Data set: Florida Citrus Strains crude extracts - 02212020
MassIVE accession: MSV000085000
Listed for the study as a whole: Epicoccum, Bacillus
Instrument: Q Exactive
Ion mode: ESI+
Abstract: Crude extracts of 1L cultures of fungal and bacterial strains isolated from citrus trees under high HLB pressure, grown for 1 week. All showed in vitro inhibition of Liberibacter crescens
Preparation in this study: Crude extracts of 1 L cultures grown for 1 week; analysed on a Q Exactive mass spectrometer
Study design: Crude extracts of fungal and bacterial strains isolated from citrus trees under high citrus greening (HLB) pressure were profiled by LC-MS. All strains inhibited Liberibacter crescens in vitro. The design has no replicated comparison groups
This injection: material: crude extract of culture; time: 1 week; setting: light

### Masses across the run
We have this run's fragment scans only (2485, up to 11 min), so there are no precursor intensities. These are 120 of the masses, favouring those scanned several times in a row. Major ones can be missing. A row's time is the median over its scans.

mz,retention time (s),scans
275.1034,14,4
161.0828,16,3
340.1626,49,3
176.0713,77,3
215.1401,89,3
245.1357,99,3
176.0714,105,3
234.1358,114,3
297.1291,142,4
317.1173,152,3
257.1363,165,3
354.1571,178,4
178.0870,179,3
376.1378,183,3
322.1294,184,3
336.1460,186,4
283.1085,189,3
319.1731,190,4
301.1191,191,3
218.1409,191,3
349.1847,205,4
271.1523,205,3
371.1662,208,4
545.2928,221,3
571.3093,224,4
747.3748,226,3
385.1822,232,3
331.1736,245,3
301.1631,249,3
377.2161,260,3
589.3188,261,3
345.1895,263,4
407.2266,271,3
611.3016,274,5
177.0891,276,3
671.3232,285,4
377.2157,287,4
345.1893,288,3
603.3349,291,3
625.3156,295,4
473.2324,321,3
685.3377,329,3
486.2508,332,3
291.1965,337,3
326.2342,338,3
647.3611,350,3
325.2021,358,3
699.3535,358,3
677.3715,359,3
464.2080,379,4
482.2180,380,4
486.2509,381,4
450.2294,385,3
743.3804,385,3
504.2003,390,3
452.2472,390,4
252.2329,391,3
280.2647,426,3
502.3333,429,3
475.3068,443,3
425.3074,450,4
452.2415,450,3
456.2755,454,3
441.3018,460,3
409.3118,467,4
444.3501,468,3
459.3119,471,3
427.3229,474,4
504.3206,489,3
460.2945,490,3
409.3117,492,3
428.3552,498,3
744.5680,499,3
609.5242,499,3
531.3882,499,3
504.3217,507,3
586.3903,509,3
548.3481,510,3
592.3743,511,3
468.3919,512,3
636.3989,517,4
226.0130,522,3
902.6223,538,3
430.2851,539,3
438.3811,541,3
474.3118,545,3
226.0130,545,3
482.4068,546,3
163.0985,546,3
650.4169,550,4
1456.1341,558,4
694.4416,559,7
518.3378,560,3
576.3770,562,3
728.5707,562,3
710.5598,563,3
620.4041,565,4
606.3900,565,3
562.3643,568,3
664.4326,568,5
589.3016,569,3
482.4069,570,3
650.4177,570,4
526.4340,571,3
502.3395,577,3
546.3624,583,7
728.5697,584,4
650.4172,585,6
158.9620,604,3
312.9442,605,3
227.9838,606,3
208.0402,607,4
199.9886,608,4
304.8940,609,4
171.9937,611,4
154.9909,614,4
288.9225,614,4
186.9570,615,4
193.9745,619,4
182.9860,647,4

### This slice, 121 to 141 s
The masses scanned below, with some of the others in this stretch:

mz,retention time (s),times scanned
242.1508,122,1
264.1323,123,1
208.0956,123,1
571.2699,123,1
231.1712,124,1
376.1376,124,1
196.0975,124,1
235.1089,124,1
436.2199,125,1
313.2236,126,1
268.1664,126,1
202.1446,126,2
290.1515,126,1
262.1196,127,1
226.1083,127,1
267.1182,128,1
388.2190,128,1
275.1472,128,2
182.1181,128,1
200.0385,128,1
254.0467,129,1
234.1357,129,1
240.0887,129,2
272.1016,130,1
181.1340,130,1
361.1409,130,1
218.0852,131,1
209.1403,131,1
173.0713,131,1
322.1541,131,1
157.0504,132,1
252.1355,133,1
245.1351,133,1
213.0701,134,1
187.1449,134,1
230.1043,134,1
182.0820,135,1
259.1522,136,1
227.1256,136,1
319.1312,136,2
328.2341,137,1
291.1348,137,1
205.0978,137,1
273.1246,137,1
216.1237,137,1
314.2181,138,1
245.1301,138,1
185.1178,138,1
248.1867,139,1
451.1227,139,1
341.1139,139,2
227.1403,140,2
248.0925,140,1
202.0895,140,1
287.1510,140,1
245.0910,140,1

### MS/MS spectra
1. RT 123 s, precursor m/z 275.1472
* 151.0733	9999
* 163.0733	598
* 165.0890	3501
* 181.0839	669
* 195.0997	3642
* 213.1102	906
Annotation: Tentative composition C9H19N6O4+. Estimated probability 0.61.
Peak assignments:
  213.1102 = C7H13N6O2+
  195.0997 = C7H11N6O+
  181.0839 = C6H9N6O+
  165.0890 = C6H9N6+
  163.0733 = C6H7N6+
Candidates for C9H18N6O4 [M+H]+, with the chance of each:
  COCN(CO)c1nc(N)nc(N(CO)COC)n1 (in silico) 0.09
  COCN(COC)c1nc(N)nc(N(CO)CO)n1 0.07
  COCNc1nc(NCOC)nc(N(CO)CO)n1 0.04
  none of these 0.80

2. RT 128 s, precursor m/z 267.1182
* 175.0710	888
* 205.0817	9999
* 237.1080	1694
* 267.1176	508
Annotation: Ion C8H16N6NaO3+, likely [M+Na]+ of C8H16N6O3; structure open. Estimated probability 0.78.
Peak assignments:
  267.1176 = precursor
  237.1080 = C7H14N6NaO2+
  205.0817 = C6H10N6NaO+
Candidates for C8H16N6O3 [M+Na]+, with the chance of each:
  COCN(COC)c1nc(N)nc(NCO)n1 0.47
  COCNc1nc(NCO)nc(NCOC)n1 0.10
  COCNc1nc(N)nc(N(CO)COC)n1 0.05
  none of these 0.38

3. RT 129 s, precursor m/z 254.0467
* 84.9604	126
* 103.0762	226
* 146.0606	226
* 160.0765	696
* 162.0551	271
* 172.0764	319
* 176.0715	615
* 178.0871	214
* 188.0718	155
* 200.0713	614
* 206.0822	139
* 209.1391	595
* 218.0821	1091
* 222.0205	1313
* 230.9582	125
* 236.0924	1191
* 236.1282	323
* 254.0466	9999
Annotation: Losses from the precursor: CH4O to 222.0205. By mass alone: 103.0762 C5H11O2+.

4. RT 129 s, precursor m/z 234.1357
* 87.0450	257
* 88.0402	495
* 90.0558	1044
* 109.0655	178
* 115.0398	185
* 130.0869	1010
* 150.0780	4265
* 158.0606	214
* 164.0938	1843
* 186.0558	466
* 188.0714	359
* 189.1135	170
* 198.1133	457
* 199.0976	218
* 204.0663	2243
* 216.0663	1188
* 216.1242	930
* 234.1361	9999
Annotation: Tentative composition C11H16N5O+. A better scan would help confirm this.

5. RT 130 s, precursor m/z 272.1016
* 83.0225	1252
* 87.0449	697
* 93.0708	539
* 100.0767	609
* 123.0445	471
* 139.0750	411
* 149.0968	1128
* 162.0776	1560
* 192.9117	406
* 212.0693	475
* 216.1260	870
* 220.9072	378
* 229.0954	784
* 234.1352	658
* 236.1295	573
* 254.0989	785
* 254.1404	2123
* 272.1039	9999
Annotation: Losses from the precursor: HNCO to 229.0954. By mass alone: 149.0968 C10H13O+, 123.0445 C7H7O2+, 100.0767 C5H10NO+, 93.0708 C7H9+, 87.0449 C4H7O2+.

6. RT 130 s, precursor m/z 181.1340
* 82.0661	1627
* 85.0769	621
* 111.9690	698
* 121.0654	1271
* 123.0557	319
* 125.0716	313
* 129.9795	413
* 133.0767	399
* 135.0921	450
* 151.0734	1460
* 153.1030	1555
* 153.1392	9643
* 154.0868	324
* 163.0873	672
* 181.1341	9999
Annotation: Composition C10H17N2O+; not identified further. A better scan would help confirm this. Estimated probability 0.94.
Peak assignments:
  181.1341 = precursor
  153.1392 = C9H17N2+
  153.1030 = C8H13N2O+
  135.0921 = C8H11N2+
  133.0767 = C8H9N2+
  121.0654 = C8H9O+
  85.0769 = C4H9N2+
  82.0661 = C5H8N+
Candidates for C10H16N2O [M+H]+, with the chance of each:
  2-cyano-N-(2-ethylcyclopropyl)-2-methylpropanamide, CCC1CC1NC(=O)C(C)(C)C#N 0.13
  2-cyano-N-(2,2-dimethylcyclopropyl)-2-methylpropanamide, CC(C)(C#N)C(=O)NC1CC1(C)C 0.10
  none of these 0.77

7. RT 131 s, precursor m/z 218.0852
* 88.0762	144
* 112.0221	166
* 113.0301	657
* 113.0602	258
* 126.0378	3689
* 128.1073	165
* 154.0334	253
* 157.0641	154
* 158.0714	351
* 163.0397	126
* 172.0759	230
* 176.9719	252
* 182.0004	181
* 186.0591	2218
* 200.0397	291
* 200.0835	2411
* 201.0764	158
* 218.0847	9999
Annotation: Tentative composition C9H16NO3S+. Estimated probability 0.64.
Peak assignments:
  218.0847 = precursor
  186.0591 = C8H12NO2S+
  154.0334 = C7H8NOS+
  128.1073 = C7H14NO+
  126.0378 = C6H8NS+
  113.0602 = C6H9O2+
  112.0221 = C5H6NS+

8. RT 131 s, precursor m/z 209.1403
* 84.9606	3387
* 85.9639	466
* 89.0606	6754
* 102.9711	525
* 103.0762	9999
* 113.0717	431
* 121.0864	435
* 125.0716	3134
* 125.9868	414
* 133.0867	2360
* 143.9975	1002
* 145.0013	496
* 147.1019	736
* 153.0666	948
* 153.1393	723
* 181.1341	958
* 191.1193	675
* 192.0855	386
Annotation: By mass alone: 153.1393 C9H17N2+, 133.0867 C6H13O3+, 125.0716 C6H9N2O+, 103.0762 C5H11O2+, 89.0606 C4H9O2+. Often a marker: 133.0867 (polyethylene glycol unit), 89.0606 (polyethylene glycol unit); isomers are possible.

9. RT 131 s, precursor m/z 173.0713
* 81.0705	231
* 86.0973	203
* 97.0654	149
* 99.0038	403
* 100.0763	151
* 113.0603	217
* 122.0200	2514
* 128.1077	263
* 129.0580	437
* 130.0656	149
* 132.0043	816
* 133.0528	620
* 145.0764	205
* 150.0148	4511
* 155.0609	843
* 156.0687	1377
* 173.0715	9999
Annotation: Tentative composition C10H9N2O+. A better scan would help confirm this.

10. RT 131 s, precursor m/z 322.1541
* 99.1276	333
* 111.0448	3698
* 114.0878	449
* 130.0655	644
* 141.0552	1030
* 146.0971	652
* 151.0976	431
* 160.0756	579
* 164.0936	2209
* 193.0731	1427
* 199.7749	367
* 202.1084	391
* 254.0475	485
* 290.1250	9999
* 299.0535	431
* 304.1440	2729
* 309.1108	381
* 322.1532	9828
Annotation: Losses from the precursor: H2O to 304.1440. By mass alone: 146.0971 C10H12N+, 141.0552 C7H9O3+, 130.0655 C9H8N+, 111.0448 C6H7O2+.

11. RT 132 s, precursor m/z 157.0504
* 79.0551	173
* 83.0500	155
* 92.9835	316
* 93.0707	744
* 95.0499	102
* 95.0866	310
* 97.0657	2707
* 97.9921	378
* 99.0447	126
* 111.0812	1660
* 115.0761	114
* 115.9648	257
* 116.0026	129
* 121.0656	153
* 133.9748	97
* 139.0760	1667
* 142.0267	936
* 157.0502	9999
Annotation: By mass alone: 97.0657 C6H9O+, 83.0500 C5H7O+, 79.0551 C6H7+.

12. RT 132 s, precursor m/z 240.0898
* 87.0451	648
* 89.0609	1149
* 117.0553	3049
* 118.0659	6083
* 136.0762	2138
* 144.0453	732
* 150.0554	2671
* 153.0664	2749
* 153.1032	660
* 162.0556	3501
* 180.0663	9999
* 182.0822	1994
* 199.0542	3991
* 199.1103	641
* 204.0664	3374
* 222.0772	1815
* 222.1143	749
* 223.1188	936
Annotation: By mass alone: 153.1032 C8H13N2O+, 136.0762 C8H10NO+, 118.0659 C8H8N+, 117.0553 C5H9O3+, 89.0609 C4H9O2+, 87.0451 C4H7O2+. Often a marker: 136.0762 (tyrosine immonium); isomers are possible.

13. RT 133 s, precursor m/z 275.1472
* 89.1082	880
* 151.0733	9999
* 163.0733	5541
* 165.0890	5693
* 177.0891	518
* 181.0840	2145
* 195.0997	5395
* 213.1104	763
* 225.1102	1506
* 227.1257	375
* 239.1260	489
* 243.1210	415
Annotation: Tentative composition C9H19N6O4+. Estimated probability 0.61.
Peak assignments:
  243.1210 = C8H15N6O3+
  239.1260 = C9H15N6O2+
  225.1102 = C8H13N6O2+
  213.1104 = C7H13N6O2+
  195.0997 = C7H11N6O+
  181.0840 = C6H9N6O+
  177.0891 = C7H9N6+
  165.0890 = C6H9N6+
  163.0733 = C6H7N6+
  89.1082 = C4H13N2+
Candidates for C9H18N6O4 [M+H]+, with the chance of each:
  COCN(CO)c1nc(N)nc(N(CO)COC)n1 (in silico) 0.09
  COCN(COC)c1nc(N)nc(N(CO)CO)n1 0.07
  COCNc1nc(NCOC)nc(N(CO)CO)n1 0.04
  none of these 0.80

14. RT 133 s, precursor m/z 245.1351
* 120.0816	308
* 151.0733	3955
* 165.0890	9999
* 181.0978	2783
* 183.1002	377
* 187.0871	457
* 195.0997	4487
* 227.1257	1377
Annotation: Tentative composition C8H17N6O3+. Estimated probability 0.69.
Peak assignments:
  227.1257 = C8H15N6O2+
  195.0997 = C7H11N6O+
  165.0890 = C6H9N6+
Candidates for C8H16N6O3 [M+H]+, with the chance of each:
  COCN(COC)c1nc(N)nc(NCO)n1 0.26
  COCNc1nc(NCO)nc(NCOC)n1 0.24
  none of these 0.50

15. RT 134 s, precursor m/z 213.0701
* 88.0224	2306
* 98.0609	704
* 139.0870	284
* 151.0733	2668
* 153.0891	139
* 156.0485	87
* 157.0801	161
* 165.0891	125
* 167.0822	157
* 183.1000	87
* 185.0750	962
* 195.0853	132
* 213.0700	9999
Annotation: Composition C9H13N2O2S+; not identified further. Estimated probability 0.97. Likely class: Carboxylic acids and derivatives.
Peak assignments:
  213.0700 = precursor
  185.0750 = C8H13N2OS+
  167.0822 = C8H11N2O2+
  157.0801 = C7H13N2S+
  139.0870 = C7H11N2O+
  98.0609 = C5H8NO+
  88.0224 = C3H6NS+

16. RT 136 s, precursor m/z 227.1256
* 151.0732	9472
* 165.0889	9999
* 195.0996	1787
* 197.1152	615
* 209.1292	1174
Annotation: Tentative composition C8H15N6O2+. Another ion of the same compound would help confirm this. Estimated probability 0.54.
Peak assignments:
  197.1152 = C7H13N6O+
  195.0996 = C7H11N6O+
  165.0889 = C6H9N6+

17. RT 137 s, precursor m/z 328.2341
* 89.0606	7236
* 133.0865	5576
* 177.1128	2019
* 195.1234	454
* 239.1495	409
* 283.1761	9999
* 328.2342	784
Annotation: Tentatively CCOCCOCCOCCOCCOCCOCCO (C14H30O7, [M+NH4]+). Estimated probability 0.63. Likely class: Organooxygen compounds.
Peak assignments:
  328.2342 = precursor
  283.1761 = C12H27O7+
  239.1495 = C10H23O6+
  195.1234 = C8H19O5+
  177.1128 = C8H17O4+
  133.0865 = C6H13O3+
  89.0606 = C4H9O2+
Candidates for C14H30O7 [M+NH4]+, with the chance of each:
  CCOCCOCCOCCOCCOCCOCCO 0.63
  none of these 0.37

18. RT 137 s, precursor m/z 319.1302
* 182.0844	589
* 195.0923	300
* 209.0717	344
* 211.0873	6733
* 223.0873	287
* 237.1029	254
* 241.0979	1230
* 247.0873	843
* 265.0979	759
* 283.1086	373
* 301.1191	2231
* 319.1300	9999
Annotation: Ion C16H19N2O5+, likely [M+H]+ of C16H18N2O5; structure open. Estimated probability 0.99.
Peak assignments:
  319.1300 = precursor
  301.1191 = C16H17N2O4+
  283.1086 = C16H15N2O3+
  265.0979 = C16H13N2O2+
  247.0873 = C16H11N2O+
  241.0979 = C14H13N2O2+
  223.0873 = C14H11N2O+
  211.0873 = C13H11N2O+
  209.0717 = C13H9N2O+
  195.0923 = C13H11N2+
Candidates for C16H18N2O5 [M+H]+, with the chance of each:
  1-(1H-perimidin-2-yl)pentane-1,2,3,4,5-pentol, OCC(O)C(O)C(O)C(O)C1=Nc2cccc3cccc(c23)N1 0.16
  1-(9H-pyrido[3,4-b]indol-1-yl)pentane-1,2,3,4,5-pentol, OCC(O)C(O)C(O)C(O)c1nccc2c1[nH]c1ccccc12 (in silico) 0.13
  1-(1H-benzo[f]benzimidazol-2-yl)pentane-1,2,3,4,5-pentol, OCC(O)C(O)C(O)C(O)c1nc2cc3ccccc3cc2[nH]1 0.13
  OCc1cc2c([nH]c3ccccc32)c(C(O)C(O)C(O)CO)n1 0.06
  none of these 0.52

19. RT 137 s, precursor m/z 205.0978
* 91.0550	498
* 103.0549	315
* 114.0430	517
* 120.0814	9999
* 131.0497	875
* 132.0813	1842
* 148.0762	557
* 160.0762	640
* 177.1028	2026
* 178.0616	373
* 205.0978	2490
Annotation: [M+H]+ of C11H12N2O2; a weak lead is O=C1CNC(=O)C(Cc2ccccc2)N1 or something close to it. Estimated probability 0.58. Likely class: Carboxylic acids and derivatives.
Peak assignments:
  205.0978 = precursor
  177.1028 = C10H13N2O+
  160.0762 = C10H10NO+
  148.0762 = C9H10NO+
  132.0813 = C9H10N+
  131.0497 = C9H7O+
  120.0814 = C8H10N+
  91.0550 = C7H7+

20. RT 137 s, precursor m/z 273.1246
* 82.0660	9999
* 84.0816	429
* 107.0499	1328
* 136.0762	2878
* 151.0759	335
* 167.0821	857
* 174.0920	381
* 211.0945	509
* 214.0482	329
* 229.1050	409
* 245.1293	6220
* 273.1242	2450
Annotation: Composition C15H17N2O3+; not identified further. Estimated probability 0.99. Likely class: Carboxylic acids and derivatives.
Peak assignments:
  273.1242 = precursor
  245.1293 = C14H17N2O2+
  167.0821 = C8H11N2O2+
  136.0762 = C8H10NO+
  107.0499 = C7H7O+
  84.0816 = C5H10N+
  82.0660 = C5H8N+

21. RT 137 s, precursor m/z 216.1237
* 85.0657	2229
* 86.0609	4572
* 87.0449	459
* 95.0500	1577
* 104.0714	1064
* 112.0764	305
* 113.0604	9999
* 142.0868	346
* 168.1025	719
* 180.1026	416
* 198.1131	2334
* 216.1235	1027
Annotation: Ion C10H18NO4+, likely [M+H]+ of C10H17NO4; structure open. Estimated probability 0.98. Likely class: Carboxylic acids and derivatives.
Peak assignments:
  216.1235 = precursor
  198.1131 = C10H16NO3+
  180.1026 = C10H14NO2+
  168.1025 = C9H14NO2+
  113.0604 = C6H9O2+
  104.0714 = C4H10NO2+
  95.0500 = C6H7O+
  87.0449 = C4H7O2+
  86.0609 = C4H8NO+
  85.0657 = C5H9O+
Candidates for C10H17NO4 [M+H]+, with the chance of each:
  Fuscoatramide, CC(=CC(=O)NCCCC(=O)O)CCO 0.48
  CC(=O)CCCC(=O)NCCCC(=O)O (in silico) 0.04
  none of these 0.48

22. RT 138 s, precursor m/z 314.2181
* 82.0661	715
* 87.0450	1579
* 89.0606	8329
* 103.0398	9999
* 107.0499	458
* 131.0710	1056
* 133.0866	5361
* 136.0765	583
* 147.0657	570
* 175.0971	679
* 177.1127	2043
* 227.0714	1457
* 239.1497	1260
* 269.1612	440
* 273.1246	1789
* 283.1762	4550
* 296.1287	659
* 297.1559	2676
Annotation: Ion C13H32NO7+, likely [M+NH4]+ of C13H28O7; structure open. Estimated probability 0.81.
Peak assignments:
  283.1762 = C12H27O7+
  269.1612 = C11H25O7+
  239.1497 = C10H23O6+
  147.0657 = C6H11O4+
  133.0866 = C6H13O3+
  131.0710 = C6H11O3+
  107.0499 = C7H7O+
  103.0398 = C4H7O3+
  89.0606 = C4H9O2+
  87.0450 = C4H7O2+
Candidates for C13H28O7 [M+NH4]+, with the chance of each:
  hexaethylene glycol monomethyl ether, COCCOCCOCCOCCOCCOCCO 0.46
  none of these 0.54

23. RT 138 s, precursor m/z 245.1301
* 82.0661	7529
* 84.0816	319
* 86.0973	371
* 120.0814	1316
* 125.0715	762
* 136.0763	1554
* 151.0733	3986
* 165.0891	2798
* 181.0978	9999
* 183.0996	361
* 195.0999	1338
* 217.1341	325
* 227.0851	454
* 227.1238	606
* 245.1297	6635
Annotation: Tentative composition C14H17N2O2+. Estimated probability 0.68.
Peak assignments:
  245.1297 = precursor
  181.0978 = C9H13N2O2+
  136.0763 = C8H10NO+
  125.0715 = C6H9N2O+
  120.0814 = C8H10N+
  82.0661 = C5H8N+

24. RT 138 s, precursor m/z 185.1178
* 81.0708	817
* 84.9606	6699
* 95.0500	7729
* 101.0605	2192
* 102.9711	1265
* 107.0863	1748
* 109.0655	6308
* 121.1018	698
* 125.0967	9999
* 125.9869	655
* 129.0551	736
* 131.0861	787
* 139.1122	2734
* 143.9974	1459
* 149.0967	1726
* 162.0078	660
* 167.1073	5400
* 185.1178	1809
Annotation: Ion C10H17O3+, likely [M+H]+ of C10H16O3; structure open. Estimated probability 0.82.
Peak assignments:
  185.1178 = precursor
  167.1073 = C10H15O2+
  149.0967 = C10H13O+
  139.1122 = C9H15O+
  131.0861 = C10H11+
  129.0551 = C6H9O3+
  125.0967 = C8H13O+
  121.1018 = C9H13+
  109.0655 = C7H9O+
  107.0863 = C8H11+
  101.0605 = C5H9O2+
  95.0500 = C6H7O+
  81.0708 = C6H9+

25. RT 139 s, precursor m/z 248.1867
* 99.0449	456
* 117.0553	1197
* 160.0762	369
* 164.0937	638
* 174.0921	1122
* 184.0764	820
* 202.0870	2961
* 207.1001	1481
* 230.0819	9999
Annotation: By mass alone: 164.0937 C7H10N5+, 117.0553 C5H9O3+.

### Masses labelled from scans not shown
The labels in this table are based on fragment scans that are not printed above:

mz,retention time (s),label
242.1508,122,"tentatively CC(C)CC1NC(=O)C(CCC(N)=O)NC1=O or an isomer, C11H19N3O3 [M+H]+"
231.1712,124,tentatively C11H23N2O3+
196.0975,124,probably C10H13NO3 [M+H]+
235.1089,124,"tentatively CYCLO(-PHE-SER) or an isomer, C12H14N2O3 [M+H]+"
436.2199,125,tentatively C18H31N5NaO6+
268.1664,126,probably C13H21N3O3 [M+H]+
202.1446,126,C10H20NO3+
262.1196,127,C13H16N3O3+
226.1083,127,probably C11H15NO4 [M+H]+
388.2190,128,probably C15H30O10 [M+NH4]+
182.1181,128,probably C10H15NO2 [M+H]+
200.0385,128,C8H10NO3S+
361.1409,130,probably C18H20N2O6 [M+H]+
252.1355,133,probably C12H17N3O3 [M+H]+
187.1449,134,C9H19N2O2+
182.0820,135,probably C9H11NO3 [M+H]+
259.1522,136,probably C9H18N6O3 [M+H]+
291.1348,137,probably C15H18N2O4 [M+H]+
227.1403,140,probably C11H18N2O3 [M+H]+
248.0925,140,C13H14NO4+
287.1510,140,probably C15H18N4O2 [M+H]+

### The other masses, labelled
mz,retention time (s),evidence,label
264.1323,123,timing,probably [M+Na]+ of the molecule that gives 242.1508 (tentatively CC(C)CC1NC(=O)C(CCC(N)=O)NC1=O or an isomer)
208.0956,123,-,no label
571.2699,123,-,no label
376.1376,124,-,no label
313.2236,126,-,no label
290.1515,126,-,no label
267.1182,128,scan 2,probably C8H16N6O3 [M+Na]+
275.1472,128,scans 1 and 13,tentatively C9H19N6O4+
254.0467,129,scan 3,no label
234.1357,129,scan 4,tentatively C11H16N5O+
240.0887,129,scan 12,no label
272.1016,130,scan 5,no label
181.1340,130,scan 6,probably C10H17N2O+
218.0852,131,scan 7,tentatively C9H16NO3S+
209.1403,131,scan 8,no label
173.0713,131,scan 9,tentatively C10H9N2O+
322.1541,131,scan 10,no label
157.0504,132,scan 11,no label
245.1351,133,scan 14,tentatively C8H17N6O3+
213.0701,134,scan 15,C9H13N2O2S+
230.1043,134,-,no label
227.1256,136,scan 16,tentatively C8H15N6O2+
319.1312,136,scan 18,probably C16H18N2O5 [M+H]+
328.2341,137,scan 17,"tentatively CCOCCOCCOCCOCCOCCOCCO, C14H30O7 [M+NH4]+, usually a lab contaminant"
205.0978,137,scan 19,"tentatively O=C1CNC(=O)C(Cc2ccccc2)N1 or an isomer, C11H12N2O2 [M+H]+"
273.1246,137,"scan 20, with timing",probably [M+H-H2O]+ of the molecule that gives 291.1348 (C15H18N2O4)
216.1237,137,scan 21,probably C10H17NO4 [M+H]+
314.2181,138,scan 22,probably C13H28O7 [M+NH4]+
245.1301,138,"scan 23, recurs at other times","tentatively C14H17N2O2+ (perhaps background, or a peak's tail)"
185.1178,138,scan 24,probably C10H16O3 [M+H]+
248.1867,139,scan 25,no label
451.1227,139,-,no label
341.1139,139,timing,probably [M+Na]+ of the molecule that gives 319.1312 (C16H18N2O5)
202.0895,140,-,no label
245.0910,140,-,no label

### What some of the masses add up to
- At 122 s, 2 masses probably come from one molecule, tentatively CC(C)CC1NC(=O)C(CCC(N)=O)NC1=O or an isomer (C11H19N3O3): 242.1508 [M+H]+ and 264.1323 [M+Na]+.
- At 136 s, 2 masses probably come from one molecule, C16H18N2O5: 319.1312 [M+H]+ and 341.1139 [M+Na]+.
- At 137 s, 2 masses probably come from one molecule, C15H18N2O4: 291.1348 [M+H]+ and 273.1246 [M+H-H2O]+.